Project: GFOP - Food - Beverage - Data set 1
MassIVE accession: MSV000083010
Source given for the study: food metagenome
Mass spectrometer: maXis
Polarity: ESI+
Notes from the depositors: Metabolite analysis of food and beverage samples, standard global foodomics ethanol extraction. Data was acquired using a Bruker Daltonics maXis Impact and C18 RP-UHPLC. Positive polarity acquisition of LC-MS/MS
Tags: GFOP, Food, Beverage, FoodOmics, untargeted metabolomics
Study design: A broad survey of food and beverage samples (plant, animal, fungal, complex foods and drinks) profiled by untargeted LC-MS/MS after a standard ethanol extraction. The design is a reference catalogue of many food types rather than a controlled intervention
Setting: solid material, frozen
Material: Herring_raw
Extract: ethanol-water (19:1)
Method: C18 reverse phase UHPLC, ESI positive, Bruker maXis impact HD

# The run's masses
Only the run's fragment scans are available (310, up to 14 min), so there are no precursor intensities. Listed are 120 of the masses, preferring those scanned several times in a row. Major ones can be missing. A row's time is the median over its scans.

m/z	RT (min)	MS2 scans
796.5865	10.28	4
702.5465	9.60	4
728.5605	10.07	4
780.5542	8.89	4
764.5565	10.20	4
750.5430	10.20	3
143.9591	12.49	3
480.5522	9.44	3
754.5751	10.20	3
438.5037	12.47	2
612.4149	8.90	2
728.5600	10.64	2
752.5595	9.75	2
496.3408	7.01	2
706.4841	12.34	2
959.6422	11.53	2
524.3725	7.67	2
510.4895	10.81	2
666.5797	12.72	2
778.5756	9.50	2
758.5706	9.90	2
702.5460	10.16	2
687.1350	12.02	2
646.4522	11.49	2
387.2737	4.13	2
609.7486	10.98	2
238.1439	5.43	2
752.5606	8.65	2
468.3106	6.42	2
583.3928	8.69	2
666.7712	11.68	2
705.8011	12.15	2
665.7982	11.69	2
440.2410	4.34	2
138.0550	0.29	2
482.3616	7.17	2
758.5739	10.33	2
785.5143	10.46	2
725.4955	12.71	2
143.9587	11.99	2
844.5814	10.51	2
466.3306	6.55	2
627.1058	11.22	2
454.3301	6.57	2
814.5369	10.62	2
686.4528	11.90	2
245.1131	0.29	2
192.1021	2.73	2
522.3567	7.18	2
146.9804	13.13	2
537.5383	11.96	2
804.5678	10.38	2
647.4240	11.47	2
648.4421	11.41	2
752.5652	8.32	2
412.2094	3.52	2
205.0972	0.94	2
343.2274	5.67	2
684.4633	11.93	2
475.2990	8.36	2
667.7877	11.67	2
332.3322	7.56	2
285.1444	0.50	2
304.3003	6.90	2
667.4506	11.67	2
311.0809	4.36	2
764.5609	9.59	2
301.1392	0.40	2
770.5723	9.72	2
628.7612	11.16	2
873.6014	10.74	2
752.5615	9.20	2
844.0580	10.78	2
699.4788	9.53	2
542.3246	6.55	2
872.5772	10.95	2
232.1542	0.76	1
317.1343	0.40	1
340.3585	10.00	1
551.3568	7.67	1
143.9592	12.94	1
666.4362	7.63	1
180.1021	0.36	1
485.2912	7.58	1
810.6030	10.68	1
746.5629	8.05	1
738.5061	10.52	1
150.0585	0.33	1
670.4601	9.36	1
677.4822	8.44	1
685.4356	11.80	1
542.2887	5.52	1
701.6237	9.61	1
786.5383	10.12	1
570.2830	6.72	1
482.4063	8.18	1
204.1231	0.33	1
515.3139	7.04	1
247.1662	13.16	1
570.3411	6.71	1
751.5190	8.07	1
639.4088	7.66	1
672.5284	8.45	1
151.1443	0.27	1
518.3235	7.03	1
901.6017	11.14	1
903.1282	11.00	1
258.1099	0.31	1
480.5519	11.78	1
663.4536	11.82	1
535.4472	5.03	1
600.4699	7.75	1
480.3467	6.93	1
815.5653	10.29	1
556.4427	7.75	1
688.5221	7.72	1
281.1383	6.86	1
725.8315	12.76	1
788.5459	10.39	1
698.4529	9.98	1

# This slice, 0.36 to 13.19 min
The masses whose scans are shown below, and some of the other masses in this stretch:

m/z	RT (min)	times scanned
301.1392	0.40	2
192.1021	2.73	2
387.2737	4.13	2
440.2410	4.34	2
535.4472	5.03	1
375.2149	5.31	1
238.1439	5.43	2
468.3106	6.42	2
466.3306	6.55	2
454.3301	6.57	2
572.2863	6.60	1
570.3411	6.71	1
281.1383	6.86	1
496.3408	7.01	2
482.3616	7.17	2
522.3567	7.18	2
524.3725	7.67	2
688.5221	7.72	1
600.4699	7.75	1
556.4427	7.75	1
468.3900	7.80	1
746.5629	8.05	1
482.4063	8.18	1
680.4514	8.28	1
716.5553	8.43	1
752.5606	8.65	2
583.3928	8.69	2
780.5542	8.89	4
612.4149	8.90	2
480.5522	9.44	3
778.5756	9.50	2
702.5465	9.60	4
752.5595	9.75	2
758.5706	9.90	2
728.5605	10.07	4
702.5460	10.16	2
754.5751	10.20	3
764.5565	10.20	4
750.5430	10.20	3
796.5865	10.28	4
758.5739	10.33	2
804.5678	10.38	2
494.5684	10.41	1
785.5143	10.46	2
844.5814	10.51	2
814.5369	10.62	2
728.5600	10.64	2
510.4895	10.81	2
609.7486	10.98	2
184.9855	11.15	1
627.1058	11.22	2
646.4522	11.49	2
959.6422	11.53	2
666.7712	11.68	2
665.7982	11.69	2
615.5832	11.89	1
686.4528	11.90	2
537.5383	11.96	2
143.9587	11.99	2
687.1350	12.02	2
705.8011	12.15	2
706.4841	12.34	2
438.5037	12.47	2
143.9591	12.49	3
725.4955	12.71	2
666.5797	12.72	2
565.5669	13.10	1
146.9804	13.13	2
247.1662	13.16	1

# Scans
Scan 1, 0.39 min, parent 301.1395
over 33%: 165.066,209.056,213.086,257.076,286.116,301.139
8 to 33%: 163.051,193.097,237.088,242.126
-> Ion C13H21N2O6+, likely [M+H]+ of C13H20N2O6; structure open. Confidence 0.93. Class: Carboxylic acids and derivatives.
Peak formulas, by exact mass: 163.051 C8H7N2O2+; 165.066 C8H9N2O2+ loss of C5H12O4; 193.097 C10H13N2O2+ loss of C3H8O4; 213.086 C9H13N2O4+ loss of C4H8O2; 237.088 C11H13N2O4+; 301.139 precursor

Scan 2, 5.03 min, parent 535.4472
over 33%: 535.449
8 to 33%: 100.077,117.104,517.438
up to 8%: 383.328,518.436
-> Ion C32H59N2O4+, likely [M+H]+ of C32H58N2O4; structure open. Confidence 0.71. Class: Steroids and steroid derivatives.
Peak formulas, by exact mass: 100.077 C5H10NO+; 383.328 C22H43N2O3+ loss of C10H16O; 517.438 C32H57N2O3+ loss of H2O; 535.449 precursor

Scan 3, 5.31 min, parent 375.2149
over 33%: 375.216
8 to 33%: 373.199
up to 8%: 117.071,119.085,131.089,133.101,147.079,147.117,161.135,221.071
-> Best ion formula, uncertain: C20H32NaO5+.

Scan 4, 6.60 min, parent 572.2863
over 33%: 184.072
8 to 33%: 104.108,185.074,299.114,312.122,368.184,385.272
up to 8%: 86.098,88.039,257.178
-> Fragments with one fitting formula: 104.108 C5H14NO+, 88.039 C3H6NO2+, 86.098 C5H12N+. No confident formula. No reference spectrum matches.

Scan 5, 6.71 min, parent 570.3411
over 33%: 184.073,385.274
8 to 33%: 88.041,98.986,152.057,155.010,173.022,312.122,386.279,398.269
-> Fragments with one fitting formula: 88.041 C3H6NO2+. Candidate ion formulas, none certain: C31H49NNaO7+ 0.13. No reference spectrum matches.

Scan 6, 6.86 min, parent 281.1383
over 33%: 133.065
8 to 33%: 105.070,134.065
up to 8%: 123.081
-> Ion C15H21O5+, likely [M+H]+ of C15H20O5; structure open. Confidence 0.85.
Peak formulas, by exact mass: 105.070 C8H9+ loss of C7H12O5; 123.081 C8H11O+ loss of C7H10O4; 133.065 C9H9O+ loss of C6H12O4

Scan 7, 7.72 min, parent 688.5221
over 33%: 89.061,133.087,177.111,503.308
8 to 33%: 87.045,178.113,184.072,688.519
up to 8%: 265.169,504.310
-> Ion C34H74NO12+, likely [M+NH4]+ of C34H70O12; structure open. Confidence 0.86. Class: Organooxygen compounds.
Peak formulas, by exact mass: 87.045 C4H7O2+; 89.061 C4H9O2+; 133.087 C6H13O3+; 177.111 C8H17O4+; 503.308 C22H47O12+ loss of C12H27N; 688.519 precursor
Ranked candidates for C34H70O12 [M+NH4]+: CCCCCCCCCCCCOCCOCCOCCOCCOCCOCCOCCOCCOCCOCCOCCO 36%; CCCCCCCCCCC(C)OCCOCCOCCOCCOCCOCCOCCOCCOCCOCCOCCO (in silico) 4%; other 60%

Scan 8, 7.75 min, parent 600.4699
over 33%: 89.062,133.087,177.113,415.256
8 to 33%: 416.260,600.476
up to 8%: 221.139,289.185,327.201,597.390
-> Likely Polidocanol, CCCCCCCCCCCCOCCOCCOCCOCCOCCOCCOCCOCCOCCO or a close isomer (C30H62O10, [M+NH4]+). Confidence 0.73. Class: Organooxygen compounds.
Peak formulas, by exact mass: 133.087 C6H13O3+; 177.113 C8H17O4+; 221.139 C10H21O5+; 327.201 C14H31O8+; 415.256 C18H39O10+ loss of C12H27N; 600.476 precursor

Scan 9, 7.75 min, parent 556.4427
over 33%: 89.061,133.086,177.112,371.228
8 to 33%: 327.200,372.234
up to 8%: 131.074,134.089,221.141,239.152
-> Tentatively Octaethylene glycol monododecyl ether, CCCCCCCCCCCCOCCOCCOCCOCCOCCOCCOCCOCCO or a related isomer (C28H58O9, [M+NH4]+). Confidence 0.66. Class: Organooxygen compounds.
Peak formulas, by exact mass: 89.061 C4H9O2+; 133.086 C6H13O3+; 177.112 C8H17O4+; 221.141 C10H21O5+; 327.200 C14H31O8+; 371.228 C16H35O9+ loss of C12H27N

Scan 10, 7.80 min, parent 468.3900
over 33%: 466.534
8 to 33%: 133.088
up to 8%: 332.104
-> Ion formula C24H54NO7+; adduct and structure open. This scan alone may not settle the call. Much of the strong signal is not assigned to this ion.

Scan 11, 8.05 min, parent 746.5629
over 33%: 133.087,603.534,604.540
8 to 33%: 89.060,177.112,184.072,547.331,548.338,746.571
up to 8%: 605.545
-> Best ion formula, uncertain: C37H80NO13+.

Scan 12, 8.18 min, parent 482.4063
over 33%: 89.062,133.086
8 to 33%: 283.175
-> Ion C25H56NO7+, likely [M+NH4]+ of C25H52O7; structure open. Confidence 0.98. Class: Organooxygen compounds.
Peak formulas, by exact mass: 283.175 C12H27O7+ loss of C13H29N

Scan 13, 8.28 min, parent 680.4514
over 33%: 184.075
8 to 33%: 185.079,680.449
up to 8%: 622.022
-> Likely the lipid PS 28:0 (C34H66NO10P, [M+H]+). Confidence 0.82.

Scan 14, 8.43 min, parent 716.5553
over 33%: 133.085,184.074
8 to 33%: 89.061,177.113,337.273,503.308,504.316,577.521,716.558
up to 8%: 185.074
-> Ion C40H79NO7P+, likely [M+H]+ of C40H78NO7P; structure open. Confidence 0.83. Class: Glycerophospholipids. This scan alone may not settle the call.
Peak formulas, by exact mass: 337.273 C21H37O3+; 577.521 C37H69O4+ loss of C3H10NO3P; 716.558 precursor

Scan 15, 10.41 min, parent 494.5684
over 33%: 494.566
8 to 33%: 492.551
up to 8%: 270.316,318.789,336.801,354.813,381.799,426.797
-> Reads as inorganic or metal-containing ion. Confidence 0.80.

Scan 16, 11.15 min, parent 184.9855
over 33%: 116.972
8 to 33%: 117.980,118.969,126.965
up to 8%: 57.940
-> Reads as inorganic or metal-containing ion. Confidence 0.80.

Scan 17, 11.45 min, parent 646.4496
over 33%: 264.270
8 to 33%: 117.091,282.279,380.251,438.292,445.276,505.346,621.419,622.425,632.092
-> Candidate ion formulas, none certain: C41H60NO5+ 0.14. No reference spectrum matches.

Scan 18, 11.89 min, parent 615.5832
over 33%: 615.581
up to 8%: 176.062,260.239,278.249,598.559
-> Tentatively CCCCCCCCCCCCCCCCCC(=O)NCCNC(=O)CCCCCCCCCCCCCCCCC or a related isomer (C38H76N2O2, [M+Na]+). Another ion of the same compound would help confirm this. Confidence 0.58.
Peak formulas, by exact mass: 260.239 C18H30N+; 598.559 C38H73NNaO2+ loss of NH3; 615.581 precursor

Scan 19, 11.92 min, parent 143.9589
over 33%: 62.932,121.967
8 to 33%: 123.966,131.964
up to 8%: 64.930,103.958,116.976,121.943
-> Reads as inorganic or metal-containing ion. Confidence 0.80.

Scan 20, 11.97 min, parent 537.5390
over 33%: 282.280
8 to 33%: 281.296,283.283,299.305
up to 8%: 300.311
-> Tentatively N-[2-(hexadecanoylamino)ethyl]hexadecanamide, CCCCCCCCCCCCCCCC(=O)NCCNC(=O)CCCCCCCCCCCCCCC or a related isomer (C34H68N2O2, [M+H]+). Confidence 0.68. Class: Fatty Acyls.
Peak formulas, by exact mass: 281.296 C18H37N2+; 282.280 C18H36NO+; 299.305 C18H39N2O+

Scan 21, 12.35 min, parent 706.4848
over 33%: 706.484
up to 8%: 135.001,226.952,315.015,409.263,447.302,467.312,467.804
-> Best ion formula, uncertain: C37H71NO9P+. What was isolated is the M+2 isotope of that ion.

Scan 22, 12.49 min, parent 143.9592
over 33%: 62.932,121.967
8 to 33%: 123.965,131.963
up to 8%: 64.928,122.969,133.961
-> Reads as inorganic or metal-containing ion. Confidence 0.80.

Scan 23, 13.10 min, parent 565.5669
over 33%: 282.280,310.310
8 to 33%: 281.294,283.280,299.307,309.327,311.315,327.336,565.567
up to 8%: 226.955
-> Tentatively N-[2-(hexadecanoylamino)ethyl]octadecanamide, CCCCCCCCCCCCCCCCCC(=O)NCCNC(=O)CCCCCCCCCCCCCCC or a related isomer (C36H72N2O2, [M+H]+). Confidence 0.64. Class: Fatty Acyls.
Peak formulas, by exact mass: 281.294 C18H37N2+; 282.280 C18H36NO+; 299.307 C18H39N2O+; 309.327 C20H41N2+; 310.310 C20H40NO+; 327.336 C20H43N2O+; 565.567 precursor

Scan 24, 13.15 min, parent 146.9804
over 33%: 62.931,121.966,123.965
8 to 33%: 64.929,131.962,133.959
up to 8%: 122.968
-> Reads as inorganic or metal-containing ion. Confidence 0.80.

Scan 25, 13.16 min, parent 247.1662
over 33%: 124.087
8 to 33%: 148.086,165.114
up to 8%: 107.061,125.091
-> Best ion formula, uncertain: C12H19N6+. Confidence 0.74.
Peak formulas, by exact mass: 107.061 C6H7N2+ loss of C6H12N4; 124.087 C6H10N3+ loss of C6H9N3; 148.086 C8H10N3+ loss of C4H9N3; 165.114 C8H13N4+ loss of C4H6N2

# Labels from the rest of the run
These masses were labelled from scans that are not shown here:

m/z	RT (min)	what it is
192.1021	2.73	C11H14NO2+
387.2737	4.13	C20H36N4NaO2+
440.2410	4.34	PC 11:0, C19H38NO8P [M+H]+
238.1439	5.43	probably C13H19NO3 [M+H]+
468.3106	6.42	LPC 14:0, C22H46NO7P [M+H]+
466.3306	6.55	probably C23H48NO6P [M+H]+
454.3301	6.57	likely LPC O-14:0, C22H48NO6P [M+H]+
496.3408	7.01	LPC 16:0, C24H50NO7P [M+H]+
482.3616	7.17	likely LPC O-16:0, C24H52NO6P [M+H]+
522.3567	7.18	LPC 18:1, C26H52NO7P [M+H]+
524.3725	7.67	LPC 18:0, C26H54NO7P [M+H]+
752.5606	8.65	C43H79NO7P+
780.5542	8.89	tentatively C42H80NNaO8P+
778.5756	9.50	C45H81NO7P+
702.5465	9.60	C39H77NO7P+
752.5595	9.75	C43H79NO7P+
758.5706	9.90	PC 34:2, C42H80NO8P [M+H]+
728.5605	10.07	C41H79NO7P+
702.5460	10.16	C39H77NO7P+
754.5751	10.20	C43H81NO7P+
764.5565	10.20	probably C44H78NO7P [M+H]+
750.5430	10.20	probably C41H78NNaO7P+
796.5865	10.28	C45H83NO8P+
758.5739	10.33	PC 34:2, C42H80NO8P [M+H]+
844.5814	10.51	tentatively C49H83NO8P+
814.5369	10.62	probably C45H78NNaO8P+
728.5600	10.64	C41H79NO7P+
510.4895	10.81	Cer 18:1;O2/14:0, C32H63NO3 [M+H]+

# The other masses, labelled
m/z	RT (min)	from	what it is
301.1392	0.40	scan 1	probably C13H20N2O6 [M+H]+
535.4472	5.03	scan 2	probably C32H58N2O4 [M+H]+
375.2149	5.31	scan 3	tentatively C20H32NaO5+
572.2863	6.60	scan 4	unassigned
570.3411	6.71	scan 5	unassigned
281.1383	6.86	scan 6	probably C15H20O5 [M+H]+
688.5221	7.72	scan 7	probably C34H70O12 [M+NH4]+
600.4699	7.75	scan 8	likely Polidocanol or an isomer, C30H62O10 [M+NH4]+, usually a lab contaminant
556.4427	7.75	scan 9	tentatively Octaethylene glycol monododecyl ether or an isomer, C28H58O9 [M+NH4]+, usually a lab contaminant
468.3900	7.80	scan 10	probably C24H54NO7+ (the spectrum may be mixed)
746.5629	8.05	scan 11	tentatively C37H80NO13+
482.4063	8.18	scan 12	probably C25H52O7 [M+NH4]+
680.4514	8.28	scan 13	likely PS 28:0, C34H66NO10P [M+H]+
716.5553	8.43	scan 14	probably C40H78NO7P [M+H]+, in a PEG-type series, so probably a contaminant
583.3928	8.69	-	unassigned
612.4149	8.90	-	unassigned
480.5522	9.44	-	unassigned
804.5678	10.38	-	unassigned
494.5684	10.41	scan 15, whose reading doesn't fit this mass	unassigned
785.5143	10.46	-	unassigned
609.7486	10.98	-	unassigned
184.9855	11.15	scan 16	probably an inorganic or metal-containing ion
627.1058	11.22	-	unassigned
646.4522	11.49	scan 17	unassigned
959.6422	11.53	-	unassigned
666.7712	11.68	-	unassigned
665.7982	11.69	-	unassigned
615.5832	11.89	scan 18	tentatively CCCCCCCCCCCCCCCCCC(=O)NCCNC(=O)CCCCCCCCCCCCCCCCC or an isomer, C38H76N2O2 [M+Na]+, usually a lab contaminant
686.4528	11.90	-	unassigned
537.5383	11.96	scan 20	tentatively N-[2-(hexadecanoylamino)ethyl]hexadecanamide or an isomer, C34H68N2O2 [M+H]+, usually a lab contaminant
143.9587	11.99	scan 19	probably an inorganic or metal-containing ion
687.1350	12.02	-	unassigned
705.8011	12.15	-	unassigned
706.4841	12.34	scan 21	perhaps an isotope peak of C37H71NO9P+
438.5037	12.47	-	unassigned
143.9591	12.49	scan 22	probably an inorganic or metal-containing ion
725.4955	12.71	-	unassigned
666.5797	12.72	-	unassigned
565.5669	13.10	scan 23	tentatively N-[2-(hexadecanoylamino)ethyl]octadecanamide or an isomer, C36H72N2O2 [M+H]+, usually a lab contaminant
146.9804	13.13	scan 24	probably an inorganic or metal-containing ion
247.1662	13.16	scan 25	tentatively C12H19N6+